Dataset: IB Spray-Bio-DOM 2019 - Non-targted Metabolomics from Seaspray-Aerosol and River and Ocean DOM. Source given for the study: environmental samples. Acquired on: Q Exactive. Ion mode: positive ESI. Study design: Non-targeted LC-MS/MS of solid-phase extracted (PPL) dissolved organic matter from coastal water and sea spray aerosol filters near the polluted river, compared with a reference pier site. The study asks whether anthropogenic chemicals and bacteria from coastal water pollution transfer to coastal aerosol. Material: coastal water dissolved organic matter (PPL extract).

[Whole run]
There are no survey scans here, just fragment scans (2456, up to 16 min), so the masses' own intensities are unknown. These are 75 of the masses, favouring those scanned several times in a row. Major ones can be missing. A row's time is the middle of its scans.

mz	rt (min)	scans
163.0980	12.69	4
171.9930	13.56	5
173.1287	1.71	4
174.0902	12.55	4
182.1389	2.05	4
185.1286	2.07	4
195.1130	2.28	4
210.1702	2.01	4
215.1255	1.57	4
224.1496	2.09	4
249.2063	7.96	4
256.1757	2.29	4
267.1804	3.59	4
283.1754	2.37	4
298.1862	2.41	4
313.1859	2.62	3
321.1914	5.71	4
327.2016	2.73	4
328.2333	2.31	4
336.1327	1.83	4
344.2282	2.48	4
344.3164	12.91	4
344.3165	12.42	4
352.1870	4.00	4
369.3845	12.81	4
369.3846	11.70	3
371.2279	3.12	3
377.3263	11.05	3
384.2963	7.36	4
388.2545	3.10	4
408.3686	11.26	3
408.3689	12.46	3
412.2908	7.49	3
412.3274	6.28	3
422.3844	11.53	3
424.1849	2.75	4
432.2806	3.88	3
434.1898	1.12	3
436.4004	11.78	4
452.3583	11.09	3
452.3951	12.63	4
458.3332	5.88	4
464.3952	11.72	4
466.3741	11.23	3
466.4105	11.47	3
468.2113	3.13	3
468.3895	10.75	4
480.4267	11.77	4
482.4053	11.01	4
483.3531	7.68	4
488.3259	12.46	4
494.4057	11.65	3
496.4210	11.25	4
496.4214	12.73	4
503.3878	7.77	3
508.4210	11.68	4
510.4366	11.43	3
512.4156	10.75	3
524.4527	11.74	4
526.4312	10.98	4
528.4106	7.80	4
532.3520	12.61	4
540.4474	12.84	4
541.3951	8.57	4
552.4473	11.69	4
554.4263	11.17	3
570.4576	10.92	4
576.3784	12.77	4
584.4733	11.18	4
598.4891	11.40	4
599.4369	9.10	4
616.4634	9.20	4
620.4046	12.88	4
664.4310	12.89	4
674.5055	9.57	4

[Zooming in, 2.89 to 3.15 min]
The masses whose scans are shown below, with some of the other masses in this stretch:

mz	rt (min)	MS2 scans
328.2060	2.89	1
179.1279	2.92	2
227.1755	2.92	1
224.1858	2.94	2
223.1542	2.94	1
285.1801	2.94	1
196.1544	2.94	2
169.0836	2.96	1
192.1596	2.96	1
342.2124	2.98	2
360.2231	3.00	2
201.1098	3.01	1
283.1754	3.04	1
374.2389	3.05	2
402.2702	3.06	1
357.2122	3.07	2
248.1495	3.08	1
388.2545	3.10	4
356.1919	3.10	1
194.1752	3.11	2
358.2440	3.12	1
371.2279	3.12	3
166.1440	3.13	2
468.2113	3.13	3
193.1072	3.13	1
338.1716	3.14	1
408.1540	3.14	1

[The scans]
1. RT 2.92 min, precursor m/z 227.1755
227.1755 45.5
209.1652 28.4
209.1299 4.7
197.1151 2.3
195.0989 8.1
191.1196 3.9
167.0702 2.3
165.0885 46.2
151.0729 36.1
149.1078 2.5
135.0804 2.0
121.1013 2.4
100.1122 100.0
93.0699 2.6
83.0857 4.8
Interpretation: Best ion formula, uncertain: C12H23N2O2+. A better scan would help confirm this.
Peaks: m/z 227.1755 C12H23N2O2+ (precursor) | m/z 209.1652 C12H21N2O+ | m/z 100.1122 C6H14N+ | m/z 83.0857 C6H11+

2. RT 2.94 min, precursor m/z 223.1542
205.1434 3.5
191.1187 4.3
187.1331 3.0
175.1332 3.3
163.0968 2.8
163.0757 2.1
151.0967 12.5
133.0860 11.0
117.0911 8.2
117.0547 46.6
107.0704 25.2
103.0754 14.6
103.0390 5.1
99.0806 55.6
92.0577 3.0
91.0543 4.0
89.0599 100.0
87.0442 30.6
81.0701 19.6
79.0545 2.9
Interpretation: Likely formula C10H22O5 ([M+H]+, ion C10H23O5+).
Peaks: m/z 151.0967 C6H15O4+ | m/z 117.0911 C6H13O2+ | m/z 117.0547 C5H9O3+ | m/z 107.0704 C4H11O3+ | m/z 103.0754 C5H11O2+ | m/z 103.0390 C4H7O3+ | m/z 99.0806 C6H11O+ | m/z 89.0599 C4H9O2+ | m/z 87.0442 C4H7O2+ | m/z 81.0701 C6H9+

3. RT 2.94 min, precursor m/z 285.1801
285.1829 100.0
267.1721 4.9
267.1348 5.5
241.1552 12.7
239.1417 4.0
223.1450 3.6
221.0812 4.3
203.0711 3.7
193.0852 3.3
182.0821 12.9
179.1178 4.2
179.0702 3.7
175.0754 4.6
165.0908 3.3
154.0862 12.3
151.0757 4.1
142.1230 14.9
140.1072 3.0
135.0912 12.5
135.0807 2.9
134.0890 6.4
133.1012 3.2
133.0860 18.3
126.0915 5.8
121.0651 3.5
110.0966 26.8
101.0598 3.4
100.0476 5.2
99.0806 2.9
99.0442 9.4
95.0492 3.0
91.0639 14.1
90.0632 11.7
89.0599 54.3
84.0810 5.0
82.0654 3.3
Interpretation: By mass alone: 154.0862 C8H12NO2+, 151.0757 C9H11O2+, 142.1230 C8H16NO+, 140.1072 C8H14NO+, 135.0807 C9H11O+, 126.0915 C7H12NO+, 121.0651 C8H9O+, 110.0966 C7H12N+, 101.0598 C5H9O2+, 99.0806 C6H11O+, 99.0442 C5H7O2+, 95.0492 C6H7O+, 89.0599 C4H9O2+, 84.0810 C5H10N+, 82.0654 C5H8N+. Tentative formulas, best first: C14H25N2O4+ 0.48.

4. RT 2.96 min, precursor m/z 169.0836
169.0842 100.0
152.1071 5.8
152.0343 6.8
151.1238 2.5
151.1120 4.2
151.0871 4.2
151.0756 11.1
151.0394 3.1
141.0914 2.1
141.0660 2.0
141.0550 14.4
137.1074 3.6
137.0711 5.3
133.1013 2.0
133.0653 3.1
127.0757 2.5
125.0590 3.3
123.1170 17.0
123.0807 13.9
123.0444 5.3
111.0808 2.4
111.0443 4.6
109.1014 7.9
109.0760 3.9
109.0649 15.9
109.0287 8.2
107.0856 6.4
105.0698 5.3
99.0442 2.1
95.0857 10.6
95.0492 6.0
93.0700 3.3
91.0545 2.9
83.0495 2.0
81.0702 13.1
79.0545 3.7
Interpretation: Best ion formula, uncertain: C7H14NaO3+.

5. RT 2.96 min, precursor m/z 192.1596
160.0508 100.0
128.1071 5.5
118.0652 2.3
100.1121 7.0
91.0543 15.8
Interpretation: Best ion formula, uncertain: C9H22NO3+. This ion alone may not settle the call. Much of the strong signal is not assigned to this ion.

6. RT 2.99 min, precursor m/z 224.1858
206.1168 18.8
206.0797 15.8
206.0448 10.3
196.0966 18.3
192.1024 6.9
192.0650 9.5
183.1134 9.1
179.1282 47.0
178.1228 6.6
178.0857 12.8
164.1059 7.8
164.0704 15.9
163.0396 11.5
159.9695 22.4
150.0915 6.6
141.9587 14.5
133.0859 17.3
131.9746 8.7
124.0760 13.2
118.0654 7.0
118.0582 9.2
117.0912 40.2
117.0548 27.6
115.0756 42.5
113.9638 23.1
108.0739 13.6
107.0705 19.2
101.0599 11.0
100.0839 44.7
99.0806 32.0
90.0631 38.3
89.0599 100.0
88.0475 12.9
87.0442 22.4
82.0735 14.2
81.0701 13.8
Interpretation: Likely formula C10H22O4 ([M+NH4]+, ion C10H26NO4+).
Peaks: m/z 179.1282 C8H19O4+ | m/z 117.0912 C6H13O2+ | m/z 117.0548 C5H9O3+ | m/z 115.0756 C6H11O2+ | m/z 107.0705 C4H11O3+ | m/z 101.0599 C5H9O2+ | m/z 99.0806 C6H11O+ | m/z 89.0599 C4H9O2+ | m/z 87.0442 C4H7O2+ | m/z 81.0701 C6H9+

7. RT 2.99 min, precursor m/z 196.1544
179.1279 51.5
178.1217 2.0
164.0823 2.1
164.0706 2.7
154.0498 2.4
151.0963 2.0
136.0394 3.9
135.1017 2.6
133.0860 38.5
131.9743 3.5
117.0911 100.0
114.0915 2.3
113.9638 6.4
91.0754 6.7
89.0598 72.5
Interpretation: Likely 2-[2-(2-Ethoxyethoxy)ethoxy]ethanol, CCOCCOCCOCCO (C8H18O4, [M+NH4]+). Likely class: Organooxygen compounds.
Peaks: m/z 179.1279 C8H19O4+ | m/z 117.0911 C6H13O2+ | m/z 91.0754 C4H11O2+ | m/z 89.0598 C4H9O2+
Chance of each structure for C8H18O4 [M+NH4]+: 2-[2-(2-Ethoxyethoxy)ethoxy]ethanol, CCOCCOCCOCCO 0.73 | other 0.27

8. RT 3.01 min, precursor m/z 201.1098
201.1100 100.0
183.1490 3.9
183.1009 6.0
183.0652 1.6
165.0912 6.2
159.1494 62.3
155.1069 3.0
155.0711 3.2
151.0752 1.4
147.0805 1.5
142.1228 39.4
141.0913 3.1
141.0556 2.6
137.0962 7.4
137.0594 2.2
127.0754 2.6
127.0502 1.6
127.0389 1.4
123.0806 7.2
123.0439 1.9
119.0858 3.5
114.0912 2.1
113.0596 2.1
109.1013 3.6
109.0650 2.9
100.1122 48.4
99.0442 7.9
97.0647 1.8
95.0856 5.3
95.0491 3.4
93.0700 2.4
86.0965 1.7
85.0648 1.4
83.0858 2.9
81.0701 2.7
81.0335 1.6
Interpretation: Elutes with scan 7, and the two masses fit one molecule, C8H18O4, as [M+NH4]+ there and [M+Na]+ here. The ion is then C8H18NaO4+.

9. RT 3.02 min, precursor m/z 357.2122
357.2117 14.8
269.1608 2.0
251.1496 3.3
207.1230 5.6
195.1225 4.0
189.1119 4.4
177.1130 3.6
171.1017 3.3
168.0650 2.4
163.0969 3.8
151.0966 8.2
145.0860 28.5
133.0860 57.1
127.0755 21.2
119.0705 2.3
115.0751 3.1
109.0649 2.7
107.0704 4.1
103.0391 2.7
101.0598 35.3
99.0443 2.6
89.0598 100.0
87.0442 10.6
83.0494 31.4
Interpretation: Likely formula C15H32O9 ([M+H]+, ion C15H33O9+). Likely class: Organooxygen compounds.
Peaks: m/z 357.2117 C15H33O9+ (precursor) | m/z 207.1230 C9H19O5+ | m/z 189.1119 C9H17O4+ | m/z 151.0966 C6H15O4+ | m/z 145.0860 C7H13O3+ | m/z 127.0755 C7H11O2+ | m/z 107.0704 C4H11O3+ | m/z 101.0598 C5H9O2+ | m/z 89.0598 C4H9O2+ | m/z 87.0442 C4H7O2+ | m/z 83.0494 C5H7O+

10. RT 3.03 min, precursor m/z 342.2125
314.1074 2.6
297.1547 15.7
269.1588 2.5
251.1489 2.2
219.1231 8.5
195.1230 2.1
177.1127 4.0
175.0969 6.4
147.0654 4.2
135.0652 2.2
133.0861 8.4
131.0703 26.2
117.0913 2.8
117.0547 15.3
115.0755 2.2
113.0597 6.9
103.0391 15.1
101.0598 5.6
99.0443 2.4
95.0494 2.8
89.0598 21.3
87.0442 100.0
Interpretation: Likely formula C14H28O8 ([M+NH4]+, ion C14H32NO8+).
Peaks: m/z 297.1547 C12H25O8+ | m/z 175.0969 C8H15O4+ | m/z 147.0654 C6H11O4+ | m/z 131.0703 C6H11O3+ | m/z 117.0547 C5H9O3+ | m/z 113.0597 C6H9O2+ | m/z 103.0391 C4H7O3+ | m/z 101.0598 C5H9O2+ | m/z 89.0598 C4H9O2+ | m/z 87.0442 C4H7O2+
Chance of each structure for C14H28O8 [M+NH4]+: CCOC(=O)COCCOCCOCCOCCOCCO 0.13 | formylmethyl hexaethylene glycol, O=CCOCCOCCOCCOCCOCCOCCO 0.09 | other 0.78

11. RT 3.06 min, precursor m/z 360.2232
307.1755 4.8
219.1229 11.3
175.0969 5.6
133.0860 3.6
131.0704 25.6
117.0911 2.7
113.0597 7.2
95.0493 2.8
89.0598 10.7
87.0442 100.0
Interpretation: The ion is C14H34NO9+. This ion alone may not settle the call.
Peaks: m/z 307.1755 C14H27O7+ | m/z 175.0969 C8H15O4+ | m/z 131.0704 C6H11O3+ | m/z 113.0597 C6H9O2+ | m/z 89.0598 C4H9O2+ | m/z 87.0442 C4H7O2+

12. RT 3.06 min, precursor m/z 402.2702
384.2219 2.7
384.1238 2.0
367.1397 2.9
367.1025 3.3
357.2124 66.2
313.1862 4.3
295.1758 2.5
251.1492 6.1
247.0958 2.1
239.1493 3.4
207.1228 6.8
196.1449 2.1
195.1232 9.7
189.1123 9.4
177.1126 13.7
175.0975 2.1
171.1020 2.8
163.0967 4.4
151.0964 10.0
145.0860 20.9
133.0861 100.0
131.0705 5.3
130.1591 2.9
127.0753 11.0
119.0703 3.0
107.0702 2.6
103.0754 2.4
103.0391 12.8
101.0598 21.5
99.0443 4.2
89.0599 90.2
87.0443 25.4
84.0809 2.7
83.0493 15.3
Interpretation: Likely formula C17H36O9 ([M+NH4]+, ion C17H40NO9+).
Peaks: m/z 357.2124 C15H33O9+ | m/z 313.1862 C13H29O8+ | m/z 207.1228 C9H19O5+ | m/z 195.1232 C8H19O5+ | m/z 189.1123 C9H17O4+ | m/z 177.1126 C8H17O4+ | m/z 163.0967 C7H15O4+ | m/z 151.0964 C6H15O4+ | m/z 145.0860 C7H13O3+ | m/z 131.0705 C6H11O3+ | m/z 127.0753 C7H11O2+ | m/z 103.0391 C4H7O3+ | m/z 101.0598 C5H9O2+ | m/z 99.0443 C5H7O2+ | m/z 89.0599 C4H9O2+ | m/z 87.0443 C4H7O2+ | m/z 83.0493 C5H7O+

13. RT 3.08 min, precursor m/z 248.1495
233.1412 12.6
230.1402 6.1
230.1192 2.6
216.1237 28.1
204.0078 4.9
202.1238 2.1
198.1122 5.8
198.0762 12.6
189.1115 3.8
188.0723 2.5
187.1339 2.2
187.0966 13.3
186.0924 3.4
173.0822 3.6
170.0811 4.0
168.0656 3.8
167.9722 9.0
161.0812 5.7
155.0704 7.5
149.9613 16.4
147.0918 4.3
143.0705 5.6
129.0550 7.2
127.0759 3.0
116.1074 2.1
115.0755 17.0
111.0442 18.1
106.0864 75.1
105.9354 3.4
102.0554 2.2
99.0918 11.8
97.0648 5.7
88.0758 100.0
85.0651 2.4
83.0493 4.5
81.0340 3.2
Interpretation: Likely formula C11H21NO5 ([M+H]+, ion C11H22NO5+).
Peaks: m/z 216.1237 C10H18NO4+ | m/z 198.1122 C10H16NO3+ | m/z 187.0966 C9H15O4+ | m/z 161.0812 C7H13O4+ | m/z 155.0704 C8H11O3+ | m/z 143.0705 C7H11O3+ | m/z 129.0550 C6H9O3+ | m/z 115.0755 C6H11O2+ | m/z 111.0442 C6H7O2+ | m/z 106.0864 C4H12NO2+ | m/z 97.0648 C6H9O+ | m/z 88.0758 C4H10NO+ | m/z 83.0493 C5H7O+
Chance of each structure for C11H21NO5 [M+H]+: 7-[bis(2-hydroxyethyl)amino]-7-oxoheptanoic acid, O=C(O)CCCCCC(=O)N(CCO)CCO 0.08 | O=C(O)CCCCCC(=O)OCCNCCO (in silico) 0.06 | other 0.86

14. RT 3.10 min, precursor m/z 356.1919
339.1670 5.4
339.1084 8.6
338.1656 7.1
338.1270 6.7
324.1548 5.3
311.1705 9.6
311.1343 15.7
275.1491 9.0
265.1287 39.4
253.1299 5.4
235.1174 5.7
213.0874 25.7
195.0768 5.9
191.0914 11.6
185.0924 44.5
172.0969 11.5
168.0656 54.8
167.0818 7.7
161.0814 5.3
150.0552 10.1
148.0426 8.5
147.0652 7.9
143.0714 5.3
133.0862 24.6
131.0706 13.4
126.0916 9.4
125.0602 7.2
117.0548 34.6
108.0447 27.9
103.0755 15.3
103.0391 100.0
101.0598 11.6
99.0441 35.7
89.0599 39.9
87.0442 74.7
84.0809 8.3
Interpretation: The ion is C14H30NO9+.
Peaks: m/z 311.1705 C13H27O8+ | m/z 311.1343 C12H23O9+ | m/z 275.1491 C13H23O6+ | m/z 265.1287 C11H21O7+ | m/z 235.1174 C10H19O6+ | m/z 191.0914 C8H15O5+ | m/z 172.0969 C8H14NO3+ | m/z 168.0656 C8H10NO3+ | m/z 161.0814 C7H13O4+ | m/z 150.0552 C8H8NO2+ | m/z 147.0652 C6H11O4+ | m/z 131.0706 C6H11O3+ | m/z 125.0602 C7H9O2+ | m/z 117.0548 C5H9O3+ | m/z 103.0755 C5H11O2+ | m/z 103.0391 C4H7O3+ | m/z 101.0598 C5H9O2+ | m/z 99.0441 C5H7O2+ | m/z 89.0599 C4H9O2+ | m/z 87.0442 C4H7O2+

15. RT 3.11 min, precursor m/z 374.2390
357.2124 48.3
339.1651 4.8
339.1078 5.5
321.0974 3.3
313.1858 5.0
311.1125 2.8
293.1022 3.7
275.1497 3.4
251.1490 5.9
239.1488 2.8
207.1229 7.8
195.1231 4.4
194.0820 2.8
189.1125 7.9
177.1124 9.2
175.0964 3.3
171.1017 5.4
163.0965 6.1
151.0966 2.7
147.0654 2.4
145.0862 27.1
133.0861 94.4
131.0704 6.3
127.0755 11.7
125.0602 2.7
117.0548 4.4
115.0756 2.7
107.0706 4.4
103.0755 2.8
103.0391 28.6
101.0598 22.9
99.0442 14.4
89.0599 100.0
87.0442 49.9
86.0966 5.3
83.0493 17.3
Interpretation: Appears at about the same time as scan 9, and the two masses fit one molecule, C15H32O9, as [M+H]+ there and [M+NH4]+ here. That would make the ion C15H36NO9+.
Peaks: m/z 357.2124 C15H33O9+ | m/z 313.1858 C13H29O8+ | m/z 195.1231 C8H19O5+ | m/z 189.1125 C9H17O4+ | m/z 177.1124 C8H17O4+ | m/z 171.1017 C9H15O3+ | m/z 163.0965 C7H15O4+ | m/z 145.0862 C7H13O3+ | m/z 131.0704 C6H11O3+ | m/z 127.0755 C7H11O2+ | m/z 117.0548 C5H9O3+ | m/z 107.0706 C4H11O3+ | m/z 103.0391 C4H7O3+ | m/z 101.0598 C5H9O2+ | m/z 99.0442 C5H7O2+ | m/z 89.0599 C4H9O2+ | m/z 87.0442 C4H7O2+ | m/z 83.0493 C5H7O+

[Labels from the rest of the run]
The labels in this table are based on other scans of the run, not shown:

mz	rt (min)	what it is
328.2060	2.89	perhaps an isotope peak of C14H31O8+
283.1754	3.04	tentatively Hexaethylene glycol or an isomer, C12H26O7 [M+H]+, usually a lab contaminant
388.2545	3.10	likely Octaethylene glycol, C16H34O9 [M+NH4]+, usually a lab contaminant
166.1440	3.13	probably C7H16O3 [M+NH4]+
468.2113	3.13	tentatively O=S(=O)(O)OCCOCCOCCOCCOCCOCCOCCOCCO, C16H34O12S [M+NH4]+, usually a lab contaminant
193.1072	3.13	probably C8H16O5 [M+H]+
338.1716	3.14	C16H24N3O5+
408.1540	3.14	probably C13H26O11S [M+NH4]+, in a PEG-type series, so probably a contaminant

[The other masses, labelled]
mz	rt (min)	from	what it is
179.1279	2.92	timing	probably [M+H]+ of the molecule that gives 196.1544 (likely 2-[2-(2-Ethoxyethoxy)ethoxy]ethanol), usually a lab contaminant
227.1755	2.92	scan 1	tentatively C12H23N2O2+
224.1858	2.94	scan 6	probably C10H22O4 [M+NH4]+
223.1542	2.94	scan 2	probably C10H22O5 [M+H]+, in a PEG-type series, so probably a contaminant
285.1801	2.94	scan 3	unassigned
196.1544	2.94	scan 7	likely 2-[2-(2-Ethoxyethoxy)ethoxy]ethanol, C8H18O4 [M+NH4]+, usually a lab contaminant
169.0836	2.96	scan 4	tentatively C7H14NaO3+
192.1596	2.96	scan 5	tentatively C9H22NO3+ (the spectrum may be mixed)
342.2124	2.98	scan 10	probably C14H28O8 [M+NH4]+, in a PEG-type series, so probably a contaminant
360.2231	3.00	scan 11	probably C14H34NO9+
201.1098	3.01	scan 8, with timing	probably [M+Na]+ of the molecule that gives 196.1544 (likely 2-[2-(2-Ethoxyethoxy)ethoxy]ethanol), usually a lab contaminant
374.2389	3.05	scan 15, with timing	probably [M+NH4]+ of the molecule that gives 357.2122 (C15H32O9)
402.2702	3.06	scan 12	probably C17H36O9 [M+NH4]+, in a PEG-type series, so probably a contaminant
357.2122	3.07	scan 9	probably C15H32O9 [M+H]+
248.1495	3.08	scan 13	probably C11H21NO5 [M+H]+
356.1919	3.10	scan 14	C14H30NO9+
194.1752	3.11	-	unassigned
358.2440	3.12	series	likely a PEG-type polymer or detergent, one of a series 44.026 Da apart in neutral mass
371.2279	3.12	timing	probably [M+H]+ of the molecule that gives 388.2545 (likely Octaethylene glycol), usually a lab contaminant

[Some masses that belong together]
- At 2.94 min, 3 masses probably come from one molecule, likely 2-[2-(2-Ethoxyethoxy)ethoxy]ethanol (C8H18O4), usually a lab contaminant: 196.1544 [M+NH4]+, 179.1279 [M+H]+ and 201.1098 [M+Na]+.
- At 3.07 min, 2 masses probably come from one molecule, C15H32O9: 357.2122 [M+H]+ and 374.2389 [M+NH4]+.
- At 3.10 min, 2 masses probably come from one molecule, likely Octaethylene glycol (C16H34O9), usually a lab contaminant: 388.2545 [M+NH4]+ and 371.2279 [M+H]+.